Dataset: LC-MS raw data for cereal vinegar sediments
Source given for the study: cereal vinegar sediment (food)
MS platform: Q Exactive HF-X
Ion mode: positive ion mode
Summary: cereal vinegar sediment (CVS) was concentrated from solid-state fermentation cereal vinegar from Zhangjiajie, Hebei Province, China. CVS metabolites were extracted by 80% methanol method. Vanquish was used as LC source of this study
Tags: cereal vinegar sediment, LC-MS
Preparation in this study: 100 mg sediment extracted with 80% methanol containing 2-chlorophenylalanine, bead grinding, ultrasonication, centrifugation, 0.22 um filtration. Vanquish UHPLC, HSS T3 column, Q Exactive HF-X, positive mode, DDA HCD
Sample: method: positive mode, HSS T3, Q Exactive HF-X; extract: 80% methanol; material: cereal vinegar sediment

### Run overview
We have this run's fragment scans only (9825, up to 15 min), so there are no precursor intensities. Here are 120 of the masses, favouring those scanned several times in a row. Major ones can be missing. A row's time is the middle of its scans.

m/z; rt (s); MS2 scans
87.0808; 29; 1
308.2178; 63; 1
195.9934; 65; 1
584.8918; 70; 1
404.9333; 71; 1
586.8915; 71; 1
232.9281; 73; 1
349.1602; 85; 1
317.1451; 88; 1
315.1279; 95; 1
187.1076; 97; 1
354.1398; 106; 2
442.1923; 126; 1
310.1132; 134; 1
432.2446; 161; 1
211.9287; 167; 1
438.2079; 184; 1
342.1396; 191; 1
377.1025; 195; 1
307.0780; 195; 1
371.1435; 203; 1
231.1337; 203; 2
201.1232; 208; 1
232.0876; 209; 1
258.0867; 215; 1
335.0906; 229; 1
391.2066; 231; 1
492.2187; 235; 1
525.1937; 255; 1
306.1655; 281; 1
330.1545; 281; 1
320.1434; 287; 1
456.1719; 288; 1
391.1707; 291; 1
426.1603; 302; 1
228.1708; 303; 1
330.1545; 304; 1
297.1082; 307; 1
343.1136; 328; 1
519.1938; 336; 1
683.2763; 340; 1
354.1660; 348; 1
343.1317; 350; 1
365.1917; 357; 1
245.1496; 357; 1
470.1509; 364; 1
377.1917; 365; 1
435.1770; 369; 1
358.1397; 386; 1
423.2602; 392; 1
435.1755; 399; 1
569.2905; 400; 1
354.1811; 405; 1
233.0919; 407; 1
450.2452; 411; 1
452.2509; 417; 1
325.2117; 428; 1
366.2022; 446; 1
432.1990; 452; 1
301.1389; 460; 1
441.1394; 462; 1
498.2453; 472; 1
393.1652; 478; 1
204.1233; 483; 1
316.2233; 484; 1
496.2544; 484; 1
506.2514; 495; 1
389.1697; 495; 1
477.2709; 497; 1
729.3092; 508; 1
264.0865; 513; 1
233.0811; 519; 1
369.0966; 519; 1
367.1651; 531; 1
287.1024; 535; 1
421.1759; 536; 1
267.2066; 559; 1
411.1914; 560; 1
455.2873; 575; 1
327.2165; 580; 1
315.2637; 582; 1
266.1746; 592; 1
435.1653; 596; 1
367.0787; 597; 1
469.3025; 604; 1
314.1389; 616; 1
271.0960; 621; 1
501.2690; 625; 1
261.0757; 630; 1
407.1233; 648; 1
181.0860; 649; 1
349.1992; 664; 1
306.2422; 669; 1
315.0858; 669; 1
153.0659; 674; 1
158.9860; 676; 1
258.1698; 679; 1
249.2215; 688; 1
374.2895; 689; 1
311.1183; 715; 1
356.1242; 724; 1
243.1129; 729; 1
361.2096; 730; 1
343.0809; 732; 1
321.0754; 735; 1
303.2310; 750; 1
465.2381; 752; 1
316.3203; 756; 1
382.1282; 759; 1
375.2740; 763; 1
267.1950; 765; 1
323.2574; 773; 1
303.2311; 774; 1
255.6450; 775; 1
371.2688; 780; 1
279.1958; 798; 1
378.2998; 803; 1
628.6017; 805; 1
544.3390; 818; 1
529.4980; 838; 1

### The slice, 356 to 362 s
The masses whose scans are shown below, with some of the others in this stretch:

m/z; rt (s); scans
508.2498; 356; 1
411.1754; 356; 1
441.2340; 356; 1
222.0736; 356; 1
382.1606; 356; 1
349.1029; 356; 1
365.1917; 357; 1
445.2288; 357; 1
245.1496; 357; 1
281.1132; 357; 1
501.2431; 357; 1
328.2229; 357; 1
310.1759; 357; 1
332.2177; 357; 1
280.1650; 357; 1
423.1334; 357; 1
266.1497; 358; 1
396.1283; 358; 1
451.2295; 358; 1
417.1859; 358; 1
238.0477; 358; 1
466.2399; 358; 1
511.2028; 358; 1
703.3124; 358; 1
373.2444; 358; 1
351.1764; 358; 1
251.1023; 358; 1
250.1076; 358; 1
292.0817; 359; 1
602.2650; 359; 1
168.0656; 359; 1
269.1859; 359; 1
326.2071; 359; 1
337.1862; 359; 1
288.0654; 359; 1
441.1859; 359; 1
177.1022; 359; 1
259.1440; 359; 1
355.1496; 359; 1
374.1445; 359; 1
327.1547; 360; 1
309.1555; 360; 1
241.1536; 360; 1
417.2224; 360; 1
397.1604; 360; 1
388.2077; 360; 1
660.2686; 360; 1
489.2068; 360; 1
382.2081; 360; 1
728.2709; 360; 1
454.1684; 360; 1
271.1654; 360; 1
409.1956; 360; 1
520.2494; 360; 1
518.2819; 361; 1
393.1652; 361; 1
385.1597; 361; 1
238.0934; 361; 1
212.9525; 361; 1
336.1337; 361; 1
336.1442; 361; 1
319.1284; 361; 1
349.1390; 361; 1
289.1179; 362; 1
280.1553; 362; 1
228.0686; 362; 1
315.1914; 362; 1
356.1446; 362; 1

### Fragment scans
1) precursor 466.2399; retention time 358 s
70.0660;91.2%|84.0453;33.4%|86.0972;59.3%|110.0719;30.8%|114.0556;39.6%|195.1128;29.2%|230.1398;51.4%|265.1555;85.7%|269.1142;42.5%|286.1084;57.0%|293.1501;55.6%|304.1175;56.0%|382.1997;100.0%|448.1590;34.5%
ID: Fragments with one fitting formula: 114.0556 C5H8NO2+, 110.0719 C5H8N3+, 86.0972 C5H12N+, 84.0453 C4H6NO+, 70.0660 C4H8N+.

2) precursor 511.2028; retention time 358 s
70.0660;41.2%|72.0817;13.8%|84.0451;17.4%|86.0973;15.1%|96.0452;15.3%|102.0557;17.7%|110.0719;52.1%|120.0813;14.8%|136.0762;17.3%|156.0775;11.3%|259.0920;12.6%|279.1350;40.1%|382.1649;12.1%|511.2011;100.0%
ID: C20H32N4NaO10+; most likely C10H16N2O5 as [2M+Na]+. No structure assigned. Likely class: Carboxylic acids and derivatives. This ion alone may not settle the call.
Peak formulas, by exact mass: 511.2011 = C20H32N4NaO10+ (precursor) | 279.1350 = C14H19N2O4+ | 259.0920 = C8H16N2NaO6+ | 156.0775 = C6H10N3O2+ | 136.0762 = C8H10NO+ | 120.0813 = C8H10N+ | 110.0719 = C5H8N3+ | 102.0557 = C4H8NO2+ | 96.0452 = C5H6NO+ | 86.0973 = C5H12N+ | 84.0451 = C4H6NO+ | 72.0817 = C4H10N+ | 70.0660 = C4H8N+

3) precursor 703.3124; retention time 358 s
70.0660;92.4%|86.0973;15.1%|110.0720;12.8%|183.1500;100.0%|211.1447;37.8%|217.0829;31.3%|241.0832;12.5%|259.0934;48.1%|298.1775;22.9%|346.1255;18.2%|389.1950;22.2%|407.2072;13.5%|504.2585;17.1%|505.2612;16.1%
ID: Fragments with one fitting formula: 110.0720 C5H8N3+, 86.0973 C5H12N+, 70.0660 C4H8N+.

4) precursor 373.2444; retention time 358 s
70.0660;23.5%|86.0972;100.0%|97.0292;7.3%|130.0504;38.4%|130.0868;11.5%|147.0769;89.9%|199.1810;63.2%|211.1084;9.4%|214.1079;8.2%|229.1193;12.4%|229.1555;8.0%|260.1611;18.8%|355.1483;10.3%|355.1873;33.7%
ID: C17H33N4O5+; most likely C17H32N4O5 as [M+H]+. No structure assigned.
Peak formulas, by exact mass: 260.1611 = C11H22N3O4+ (loss of C6H11NO) | 229.1555 = C11H21N2O3+ (loss of C6H12N2O2) | 229.1193 = C10H17N2O4+ (loss of C7H16N2O) | 214.1079 = C10H16NO4+ (loss of C7H17N3O) | 211.1084 = C10H15N2O3+ (loss of C7H18N2O2) | 199.1810 = C11H23N2O+ (loss of C6H10N2O4) | 147.0769 = C5H11N2O3+ | 130.0868 = C6H12NO2+ | 130.0504 = C5H8NO3+ | 97.0292 = C5H5O2+ | 86.0972 = C5H12N+ | 70.0660 = C4H8N+

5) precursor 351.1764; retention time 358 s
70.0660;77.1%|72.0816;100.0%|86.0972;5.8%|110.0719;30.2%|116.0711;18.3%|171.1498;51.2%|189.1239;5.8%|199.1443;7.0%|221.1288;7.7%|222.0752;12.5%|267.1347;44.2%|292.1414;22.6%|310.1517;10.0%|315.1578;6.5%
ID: Ranked ion formulas (unconfirmed): C14H27N2O8+ 0.56. If right, neutral C14H26N2O8, [M+H]+. Under C14H27N2O8+: assigned product ions: 315.1578 C14H23N2O6+, 310.1517 C12H24NO8+, 292.1414 C12H22NO7+, 267.1347 C13H19N2O4+, 221.1288 C12H17N2O2+, 199.1443 C10H19N2O2+, 189.1239 C8H17N2O3+, 171.1498 C9H19N2O+, 116.0711 C5H10NO2+, 86.0972 C5H12N+, 72.0816 C4H10N+, 70.0660 C4H8N+.

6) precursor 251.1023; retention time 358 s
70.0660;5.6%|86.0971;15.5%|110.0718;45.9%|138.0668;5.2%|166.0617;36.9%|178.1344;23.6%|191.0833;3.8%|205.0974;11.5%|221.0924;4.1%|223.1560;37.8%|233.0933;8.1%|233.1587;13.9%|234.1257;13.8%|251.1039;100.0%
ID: Tentative composition C12H15N2O4+. This spectrum alone may not be enough to confirm it.

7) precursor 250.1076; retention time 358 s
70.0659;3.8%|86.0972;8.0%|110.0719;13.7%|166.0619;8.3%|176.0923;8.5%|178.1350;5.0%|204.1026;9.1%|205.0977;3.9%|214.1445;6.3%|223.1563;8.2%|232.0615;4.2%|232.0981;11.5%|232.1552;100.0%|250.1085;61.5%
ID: Tentative composition C13H16NO4+. This scan alone may not settle the call.

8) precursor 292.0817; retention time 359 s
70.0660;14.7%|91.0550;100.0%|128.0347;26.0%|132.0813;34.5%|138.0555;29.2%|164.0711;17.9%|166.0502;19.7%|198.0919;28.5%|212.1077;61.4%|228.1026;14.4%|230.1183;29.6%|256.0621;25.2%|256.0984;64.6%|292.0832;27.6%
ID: Tentative composition C14H14NO6+.
Peak formulas, by exact mass: 292.0832 = C14H14NO6+ (precursor) | 256.0621 = C14H10NO4+ (loss of 2 H2O) | 166.0502 = C8H8NO3+ (loss of C6H6O3) | 164.0711 = C9H10NO2+ (loss of C5H4O4) | 138.0555 = C7H8NO2+ (loss of C7H6O4) | 132.0813 = C9H10N+ (loss of C5H4O6) | 128.0347 = C5H6NO3+ (loss of C9H8O3) | 91.0550 = C7H7+ | 70.0660 = C4H8N+

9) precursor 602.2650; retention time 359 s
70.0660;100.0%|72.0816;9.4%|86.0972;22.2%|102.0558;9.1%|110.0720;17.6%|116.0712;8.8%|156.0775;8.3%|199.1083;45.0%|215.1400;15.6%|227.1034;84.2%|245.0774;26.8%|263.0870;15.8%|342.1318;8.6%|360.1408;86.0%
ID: Tentative composition C29H40N5O7S+. This spectrum alone may not be enough to confirm it.
Peak formulas, by exact mass: 360.1408 = C26H18NO+ | 342.1318 = C14H20N3O7+ | 245.0774 = C9H13N2O6+ | 227.1034 = C10H15N2O4+ | 215.1400 = C10H19N2O3+ | 199.1083 = C9H15N2O3+ | 156.0775 = C6H10N3O2+ | 116.0712 = C5H10NO2+ | 110.0720 = C5H8N3+ | 102.0558 = C4H8NO2+ | 86.0972 = C5H12N+ | 72.0816 = C4H10N+ | 70.0660 = C4H8N+

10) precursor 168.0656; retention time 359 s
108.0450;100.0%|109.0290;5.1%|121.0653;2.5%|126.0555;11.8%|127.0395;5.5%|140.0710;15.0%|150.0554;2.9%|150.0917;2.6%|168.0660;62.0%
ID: C8H10NO3+; most likely C8H9NO3 as [M+H]+. No structure assigned.
Peak formulas, by exact mass: 168.0660 = C8H10NO3+ (precursor) | 140.0710 = C7H10NO2+ (loss of CO) | 127.0395 = C6H7O3+ (loss of C2H3N) | 126.0555 = C6H8NO2+ (loss of C2H2O) | 109.0290 = C6H5O2+ (loss of C2H5NO) | 108.0450 = C6H6NO+ (loss of C2H4O2)
Candidates for C8H9NO3 [M+H]+, with the chance of each: 3-Hydroxyacetaminophen, CC(=O)Nc1ccc(O)c(O)c1: 0.25 | N-(1-hydroxy-4-oxocyclohexa-2,5-dien-1-yl)acetamide, CC(=O)NC1(O)C=CC(=O)C=C1: 0.03 | other: 0.72

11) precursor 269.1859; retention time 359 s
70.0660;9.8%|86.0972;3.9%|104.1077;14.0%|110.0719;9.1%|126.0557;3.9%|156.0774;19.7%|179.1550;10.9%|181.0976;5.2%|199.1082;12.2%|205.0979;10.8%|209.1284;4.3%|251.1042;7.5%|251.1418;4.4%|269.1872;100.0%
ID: Fragments with one fitting formula: 126.0557 C6H8NO2+, 104.1077 C5H14NO+, 86.0972 C5H12N+, 70.0660 C4H8N+.

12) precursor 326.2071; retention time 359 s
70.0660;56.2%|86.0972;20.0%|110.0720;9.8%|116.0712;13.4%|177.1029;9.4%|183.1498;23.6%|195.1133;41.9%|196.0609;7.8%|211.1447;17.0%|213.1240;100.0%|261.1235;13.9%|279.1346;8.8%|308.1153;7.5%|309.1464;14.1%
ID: C16H28N3O4+; most likely C16H27N3O4 as [M+H]+. No structure assigned.
Peak formulas, by exact mass: 213.1240 = C10H17N2O3+ (loss of C6H11NO) | 211.1447 = C11H19N2O2+ (loss of C5H9NO2) | 196.0609 = C9H10NO4+ (loss of C7H18N2) | 195.1133 = C10H15N2O2+ (loss of C6H13NO2) | 183.1498 = C10H19N2O+ (loss of C6H9NO3) | 177.1029 = C10H13N2O+ (loss of C6H15NO3) | 116.0712 = C5H10NO2+ | 110.0720 = C5H8N3+ | 86.0972 = C5H12N+ | 70.0660 = C4H8N+

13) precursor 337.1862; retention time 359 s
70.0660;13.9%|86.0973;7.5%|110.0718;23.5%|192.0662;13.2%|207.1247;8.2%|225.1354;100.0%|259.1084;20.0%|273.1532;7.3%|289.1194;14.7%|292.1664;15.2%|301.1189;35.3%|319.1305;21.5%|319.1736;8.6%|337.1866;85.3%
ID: Precursor loses CH3NO to 292.1664. Fragments with one fitting formula: 110.0718 C5H8N3+, 86.0973 C5H12N+, 70.0660 C4H8N+.

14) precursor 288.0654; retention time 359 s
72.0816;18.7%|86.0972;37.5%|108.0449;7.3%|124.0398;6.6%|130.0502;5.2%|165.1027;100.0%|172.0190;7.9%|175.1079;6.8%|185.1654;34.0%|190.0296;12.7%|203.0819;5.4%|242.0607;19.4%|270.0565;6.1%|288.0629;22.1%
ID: Precursor loses CH2O2 to 242.0607. Fragments with one fitting formula: 165.1027 C9H13N2O+, 130.0502 C5H8NO3+, 124.0398 C6H6NO2+, 108.0449 C6H6NO+, 86.0972 C5H12N+, 72.0816 C4H10N+.

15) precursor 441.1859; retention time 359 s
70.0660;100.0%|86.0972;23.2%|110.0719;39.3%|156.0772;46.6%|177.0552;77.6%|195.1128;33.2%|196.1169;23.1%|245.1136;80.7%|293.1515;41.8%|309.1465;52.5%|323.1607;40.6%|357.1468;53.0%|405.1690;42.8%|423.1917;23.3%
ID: Ranked ion formulas (unconfirmed): C19H26N6NaO5+ 0.50. If right, neutral C19H26N6O5, [M+Na]+. Under C19H26N6NaO5+: fragment formulas: 196.1169 C6H15N5NaO+, 195.1128 C10H15N2O2+, 177.0552 C10H9O3+, 156.0772 C6H10N3O2+, 110.0719 C5H8N3+, 86.0972 C5H12N+, 70.0660 C4H8N+.

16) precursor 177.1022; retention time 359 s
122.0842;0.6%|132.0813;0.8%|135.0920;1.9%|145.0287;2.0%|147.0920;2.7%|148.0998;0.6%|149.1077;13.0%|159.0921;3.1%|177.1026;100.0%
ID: Composition C10H13N2O+; not identified further.
Peak formulas, by exact mass: 177.1026 = C10H13N2O+ (precursor) | 159.0921 = C10H11N2+ (loss of H2O) | 149.1077 = C9H13N2+ (loss of CO) | 147.0920 = C9H11N2+ (loss of CH2O) | 135.0920 = C8H11N2+ (loss of C2H2O) | 132.0813 = C9H10N+ (loss of CH3NO)

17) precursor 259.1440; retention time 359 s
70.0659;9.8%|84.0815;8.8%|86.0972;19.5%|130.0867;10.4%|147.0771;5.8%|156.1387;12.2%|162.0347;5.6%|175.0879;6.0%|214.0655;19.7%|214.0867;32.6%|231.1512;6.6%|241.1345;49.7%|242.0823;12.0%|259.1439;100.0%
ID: Tentative composition C15H19N2O2+.
Peak formulas, by exact mass: 259.1439 = C15H19N2O2+ (precursor) | 241.1345 = C15H17N2O+ (loss of H2O) | 231.1512 = C14H19N2O+ (loss of CO) | 214.0867 = C13H12NO2+ (loss of C2H7N) | 175.0879 = C10H11N2O+ (loss of C5H8O) | 130.0867 = C6H12NO2+ (loss of C9H7N) | 86.0972 = C5H12N+ (loss of C10H7NO2) | 84.0815 = C5H10N+ (loss of C10H9NO2) | 70.0659 = C4H8N+ (loss of C11H11NO2)

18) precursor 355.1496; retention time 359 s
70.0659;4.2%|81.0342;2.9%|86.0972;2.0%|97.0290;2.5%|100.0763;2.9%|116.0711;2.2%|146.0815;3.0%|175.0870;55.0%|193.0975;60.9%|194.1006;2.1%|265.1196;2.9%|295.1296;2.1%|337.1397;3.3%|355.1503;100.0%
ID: C16H23N2O7+; most likely C16H22N2O7 as [M+H]+. No structure assigned.
Peak formulas, by exact mass: 355.1503 = C16H23N2O7+ (precursor) | 337.1397 = C16H21N2O6+ (loss of H2O) | 265.1196 = C13H17N2O4+ (loss of C3H6O3) | 193.0975 = C10H13N2O2+ (loss of C6H10O5) | 175.0870 = C10H11N2O+ (loss of C6H12O6) | 146.0815 = C6H12NO3+ | 100.0763 = C5H10NO+ | 97.0290 = C5H5O2+ | 81.0342 = C5H5O+ | 70.0659 = C4H8N+

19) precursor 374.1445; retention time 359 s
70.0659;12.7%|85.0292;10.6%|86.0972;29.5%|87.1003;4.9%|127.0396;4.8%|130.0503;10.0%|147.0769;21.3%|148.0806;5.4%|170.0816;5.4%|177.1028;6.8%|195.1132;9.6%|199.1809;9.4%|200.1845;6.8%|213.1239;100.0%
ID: Composition C16H24NO9+; not identified further. This scan alone may not settle the call. Much of the strong signal is not assigned to this ion.

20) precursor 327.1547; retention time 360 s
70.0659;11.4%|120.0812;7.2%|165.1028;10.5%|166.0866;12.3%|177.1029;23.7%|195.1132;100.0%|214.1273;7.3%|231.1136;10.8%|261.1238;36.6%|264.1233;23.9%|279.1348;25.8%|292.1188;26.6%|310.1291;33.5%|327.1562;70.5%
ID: Composition C15H23N2O6+; not identified further.
Peak formulas, by exact mass: 327.1562 = C15H23N2O6+ (precursor) | 310.1291 = C15H20NO6+ (loss of NH3) | 292.1188 = C15H18NO5+ (loss of H2O + NH3) | 279.1348 = C14H19N2O4+ (loss of CH4O2) | 264.1233 = C14H18NO4+ (loss of CH5NO2) | 261.1238 = C14H17N2O3+ | 231.1136 = C13H15N2O2+ | 195.1132 = C10H15N2O2+ (loss of C5H8O4) | 177.1029 = C10H13N2O+ (loss of C5H10O5) | 166.0866 = C9H12NO2+ (loss of C6H11NO4) | 165.1028 = C9H13N2O+ (loss of C6H10O5) | 120.0812 = C8H10N+ | 70.0659 = C4H8N+

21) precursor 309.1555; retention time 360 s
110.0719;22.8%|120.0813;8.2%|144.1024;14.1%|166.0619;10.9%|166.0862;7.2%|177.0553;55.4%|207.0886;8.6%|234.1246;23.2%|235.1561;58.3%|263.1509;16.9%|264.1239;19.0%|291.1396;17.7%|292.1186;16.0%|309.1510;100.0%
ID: Precursor loses CH2O2 to 263.1509, C2H2O3 to 235.1561, C2H5NO2 to 234.1246. Ranked ion formulas (unconfirmed): C14H21N4O4+ 0.77. If right, neutral C14H20N4O4, [M+H]+. Under C14H21N4O4+: assigned product ions: 263.1509 C13H19N4O2+, 235.1561 C12H19N4O+, 234.1246 C12H16N3O2+, 207.0886 C9H11N4O2+, 177.0553 C10H9O3+, 166.0862 C9H12NO2+, 166.0619 C7H8N3O2+, 144.1024 C7H14NO2+, 120.0813 C8H10N+, 110.0719 C5H8N3+.

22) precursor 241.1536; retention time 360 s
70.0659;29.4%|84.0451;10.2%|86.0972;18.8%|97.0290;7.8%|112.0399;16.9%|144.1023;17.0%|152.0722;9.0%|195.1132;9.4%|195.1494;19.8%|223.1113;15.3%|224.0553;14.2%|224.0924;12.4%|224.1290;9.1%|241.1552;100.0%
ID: Tentative composition C12H21N2O3+. This scan alone may not settle the call.
Peak formulas, by exact mass: 241.1552 = C12H21N2O3+ (precursor) | 224.1290 = C12H18NO3+ (loss of NH3) | 195.1494 = C11H19N2O+ (loss of CH2O2) | 195.1132 = C10H15N2O2+ (loss of C2H6O) | 152.0722 = C8H10NO2+ (loss of C4H11NO) | 144.1023 = C7H14NO2+ (loss of C5H7NO) | 112.0399 = C5H6NO2+ (loss of C7H15NO) | 97.0290 = C5H5O2+ (loss of C7H16N2O) | 86.0972 = C5H12N+ (loss of C7H9NO3) | 84.0451 = C4H6NO+ (loss of C8H15NO2) | 70.0659 = C4H8N+ (loss of C8H13NO3)

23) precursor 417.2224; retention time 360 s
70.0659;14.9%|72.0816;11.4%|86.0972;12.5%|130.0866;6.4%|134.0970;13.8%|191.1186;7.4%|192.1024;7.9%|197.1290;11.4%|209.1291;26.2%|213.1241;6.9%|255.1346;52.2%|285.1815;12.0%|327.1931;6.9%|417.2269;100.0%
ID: Precursor loses C5H8O4 to 285.1815. Fragments with one fitting formula: 134.0970 C9H12N+, 130.0866 C6H12NO2+, 86.0972 C5H12N+, 72.0816 C4H10N+, 70.0659 C4H8N+. Ranked ion formulas (unconfirmed): C19H33N2O8+ 0.30.

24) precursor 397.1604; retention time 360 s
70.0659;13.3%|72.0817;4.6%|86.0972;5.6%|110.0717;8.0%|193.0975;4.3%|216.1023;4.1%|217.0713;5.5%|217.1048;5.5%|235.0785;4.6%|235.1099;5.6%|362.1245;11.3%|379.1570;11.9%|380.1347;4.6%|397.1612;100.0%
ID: Precursor loses NH3 to 380.1347, H2O + NH3 to 362.1245, C6H10O5 to 235.1099. Fragments with one fitting formula: 110.0717 C5H8N3+, 86.0972 C5H12N+, 72.0817 C4H10N+, 70.0659 C4H8N+.

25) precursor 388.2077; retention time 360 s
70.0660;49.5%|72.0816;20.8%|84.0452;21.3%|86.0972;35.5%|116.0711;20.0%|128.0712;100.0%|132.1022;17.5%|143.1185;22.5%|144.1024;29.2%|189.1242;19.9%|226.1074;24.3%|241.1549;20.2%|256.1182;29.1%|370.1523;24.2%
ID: Fragments with one fitting formula: 144.1024 C7H14NO2+, 143.1185 C7H15N2O+, 132.1022 C6H14NO2+, 128.0712 C6H10NO2+, 116.0711 C5H10NO2+, 86.0972 C5H12N+, 84.0452 C4H6NO+, 72.0816 C4H10N+, 70.0660 C4H8N+. Ranked ion formulas (unconfirmed): C17H30N3O7+ 0.47.

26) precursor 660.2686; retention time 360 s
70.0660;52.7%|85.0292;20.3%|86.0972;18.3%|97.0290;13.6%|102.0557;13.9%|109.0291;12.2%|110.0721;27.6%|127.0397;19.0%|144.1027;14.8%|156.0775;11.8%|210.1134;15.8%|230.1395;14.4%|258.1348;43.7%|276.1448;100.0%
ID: C26H46NO18+; most likely C26H45NO18 as [M+H]+. No structure assigned.
Peak formulas, by exact mass: 276.1448 = C12H22NO6+ | 258.1348 = C12H20NO5+ | 230.1395 = C11H20NO4+ | 210.1134 = C11H16NO3+ | 144.1027 = C7H14NO2+ | 127.0397 = C6H7O3+ | 109.0291 = C6H5O2+ | 102.0557 = C4H8NO2+ | 97.0290 = C5H5O2+ | 86.0972 = C5H12N+ | 85.0292 = C4H5O2+ | 70.0660 = C4H8N+

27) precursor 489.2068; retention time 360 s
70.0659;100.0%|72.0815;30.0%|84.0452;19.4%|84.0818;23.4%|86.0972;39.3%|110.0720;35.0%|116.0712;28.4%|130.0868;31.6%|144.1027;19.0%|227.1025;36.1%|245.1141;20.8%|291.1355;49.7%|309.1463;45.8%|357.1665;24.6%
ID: Precursor loses C5H8O4 to 357.1665, C6H12O6 to 309.1463. Fragments with one fitting formula: 144.1027 C7H14NO2+, 130.0868 C6H12NO2+, 116.0712 C5H10NO2+, 110.0720 C5H8N3+, 86.0972 C5H12N+, 84.0818 C5H10N+, 84.0452 C4H6NO+, 72.0815 C4H10N+, 70.0659 C4H8N+. Ranked ion formulas (unconfirmed): C20H30N6NaO7+ 0.09.

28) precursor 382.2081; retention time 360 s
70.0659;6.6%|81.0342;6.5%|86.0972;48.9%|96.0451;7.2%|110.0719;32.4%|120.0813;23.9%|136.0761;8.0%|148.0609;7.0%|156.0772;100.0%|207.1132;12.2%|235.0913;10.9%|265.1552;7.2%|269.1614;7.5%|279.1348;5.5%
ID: C17H28N5O5+; most likely C17H27N5O5 as [M+H]+. No structure assigned.
Peak formulas, by exact mass: 279.1348 = C14H19N2O4+ (loss of C3H9N3O) | 269.1614 = C12H21N4O3+ (loss of C5H7NO2) | 265.1552 = C14H21N2O3+ (loss of C3H7N3O2) | 207.1132 = C11H15N2O2+ (loss of C6H13N3O3) | 156.0772 = C6H10N3O2+ | 148.0609 = C5H10NO4+ | 136.0761 = C8H10NO+ | 120.0813 = C8H10N+ | 110.0719 = C5H8N3+ | 96.0451 = C5H6NO+ | 86.0972 = C5H12N+ | 81.0342 = C5H5O+ | 70.0659 = C4H8N+

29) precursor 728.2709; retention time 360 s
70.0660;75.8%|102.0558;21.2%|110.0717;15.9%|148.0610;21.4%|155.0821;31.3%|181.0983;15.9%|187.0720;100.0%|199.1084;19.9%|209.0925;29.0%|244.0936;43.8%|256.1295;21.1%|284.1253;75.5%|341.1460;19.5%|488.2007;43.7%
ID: Fragments with one fitting formula: 155.0821 C7H11N2O2+, 110.0717 C5H8N3+, 102.0558 C4H8NO2+, 70.0660 C4H8N+. Ranked ion formulas (unconfirmed): C28H46N3O19+ 0.16.

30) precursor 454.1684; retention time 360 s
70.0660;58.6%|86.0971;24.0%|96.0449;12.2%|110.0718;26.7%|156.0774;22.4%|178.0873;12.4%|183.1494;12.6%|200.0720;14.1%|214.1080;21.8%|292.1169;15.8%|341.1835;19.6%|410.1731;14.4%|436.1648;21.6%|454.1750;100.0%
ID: Precursor loses C6H10O5 to 292.1169. Fragments with one fitting formula: 156.0774 C6H10N3O2+, 110.0718 C5H8N3+, 96.0449 C5H6NO+, 86.0971 C5H12N+, 70.0660 C4H8N+.

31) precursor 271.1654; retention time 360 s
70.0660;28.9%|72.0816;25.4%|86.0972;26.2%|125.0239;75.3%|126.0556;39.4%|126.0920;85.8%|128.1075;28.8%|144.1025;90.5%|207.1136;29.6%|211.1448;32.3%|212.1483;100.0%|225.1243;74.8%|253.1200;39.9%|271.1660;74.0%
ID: Tentative composition C13H23N2O4+. This scan alone may not settle the call.
Peak formulas, by exact mass: 271.1660 = C13H23N2O4+ (precursor) | 225.1243 = C11H17N2O3+ (loss of C2H6O) | 211.1448 = C11H19N2O2+ (loss of C2H4O2) | 207.1136 = C11H15N2O2+ | 144.1025 = C7H14NO2+ (loss of C6H9NO2) | 128.1075 = C7H14NO+ (loss of C6H9NO3) | 126.0920 = C7H12NO+ (loss of C6H11NO3) | 126.0556 = C6H8NO2+ (loss of C7H15NO2) | 125.0239 = C6H5O3+ (loss of C7H18N2O) | 86.0972 = C5H12N+ (loss of C8H11NO4) | 72.0816 = C4H10N+ (loss of C9H13NO4) | 70.0660 = C4H8N+

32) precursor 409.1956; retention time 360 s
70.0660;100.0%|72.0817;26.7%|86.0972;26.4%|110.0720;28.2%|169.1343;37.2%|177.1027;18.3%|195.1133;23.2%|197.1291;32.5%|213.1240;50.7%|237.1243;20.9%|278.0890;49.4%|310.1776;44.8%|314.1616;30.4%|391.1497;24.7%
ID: Fragments with one fitting formula: 169.1343 C9H17N2O+, 110.0720 C5H8N3+, 86.0972 C5H12N+, 72.0817 C4H10N+, 70.0660 C4H8N+. Ranked ion formulas (unconfirmed): C19H26N6NaO3+ 0.33.

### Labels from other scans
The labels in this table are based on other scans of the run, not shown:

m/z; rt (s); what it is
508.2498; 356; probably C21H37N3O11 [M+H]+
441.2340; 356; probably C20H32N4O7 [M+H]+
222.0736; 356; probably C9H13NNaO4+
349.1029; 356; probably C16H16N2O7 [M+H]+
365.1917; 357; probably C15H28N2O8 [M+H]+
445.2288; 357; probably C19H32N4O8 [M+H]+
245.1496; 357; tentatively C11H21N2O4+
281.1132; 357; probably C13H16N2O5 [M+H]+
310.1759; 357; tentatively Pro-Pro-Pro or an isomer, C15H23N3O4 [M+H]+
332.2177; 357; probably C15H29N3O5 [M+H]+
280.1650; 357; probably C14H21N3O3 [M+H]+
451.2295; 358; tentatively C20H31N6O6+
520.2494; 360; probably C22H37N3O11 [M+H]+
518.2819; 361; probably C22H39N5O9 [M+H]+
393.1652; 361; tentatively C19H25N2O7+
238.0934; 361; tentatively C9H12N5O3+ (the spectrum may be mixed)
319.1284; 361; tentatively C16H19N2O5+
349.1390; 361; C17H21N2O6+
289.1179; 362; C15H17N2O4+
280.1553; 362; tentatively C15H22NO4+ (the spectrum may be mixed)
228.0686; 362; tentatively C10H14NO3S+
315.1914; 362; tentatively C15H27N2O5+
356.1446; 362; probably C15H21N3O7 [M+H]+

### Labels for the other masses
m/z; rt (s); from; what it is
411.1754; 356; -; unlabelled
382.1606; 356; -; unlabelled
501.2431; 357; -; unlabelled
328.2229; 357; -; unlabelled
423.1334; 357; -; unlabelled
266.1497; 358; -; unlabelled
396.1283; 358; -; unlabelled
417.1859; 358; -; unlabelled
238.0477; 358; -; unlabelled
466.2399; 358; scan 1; unlabelled
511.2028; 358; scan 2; probably C10H16N2O5 [2M+Na]+
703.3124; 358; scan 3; unlabelled
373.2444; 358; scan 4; probably C17H32N4O5 [M+H]+
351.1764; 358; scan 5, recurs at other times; unlabelled (perhaps background, or a peak's tail)
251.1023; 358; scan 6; tentatively C12H15N2O4+
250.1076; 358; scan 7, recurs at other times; tentatively C13H16NO4+ (perhaps background, or a peak's tail)
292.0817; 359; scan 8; tentatively C14H14NO6+
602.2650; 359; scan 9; tentatively C29H40N5O7S+
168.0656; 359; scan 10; probably C8H9NO3 [M+H]+
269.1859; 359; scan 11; unlabelled
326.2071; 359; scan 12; probably C16H27N3O4 [M+H]+
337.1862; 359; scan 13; unlabelled
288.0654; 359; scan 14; unlabelled
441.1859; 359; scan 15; unlabelled
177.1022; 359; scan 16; C10H13N2O+
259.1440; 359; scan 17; tentatively C15H19N2O2+
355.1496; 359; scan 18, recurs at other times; probably C16H22N2O7 [M+H]+ (perhaps background, or a peak's tail)
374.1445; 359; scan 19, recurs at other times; probably C16H24NO9+ (the spectrum may be mixed) (perhaps background, or a peak's tail)
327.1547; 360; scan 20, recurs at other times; C15H23N2O6+ (perhaps background, or a peak's tail)
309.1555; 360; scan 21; unlabelled
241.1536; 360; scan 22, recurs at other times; tentatively C12H21N2O3+ (perhaps background, or a peak's tail)
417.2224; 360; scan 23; unlabelled
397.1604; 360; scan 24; unlabelled
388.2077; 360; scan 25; unlabelled
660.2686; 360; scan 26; probably C26H45NO18 [M+H]+
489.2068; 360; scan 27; unlabelled
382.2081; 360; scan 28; probably C17H27N5O5 [M+H]+
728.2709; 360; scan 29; unlabelled
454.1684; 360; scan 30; unlabelled
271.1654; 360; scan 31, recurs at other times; tentatively C13H23N2O4+ (perhaps background, or a peak's tail)
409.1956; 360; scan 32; unlabelled
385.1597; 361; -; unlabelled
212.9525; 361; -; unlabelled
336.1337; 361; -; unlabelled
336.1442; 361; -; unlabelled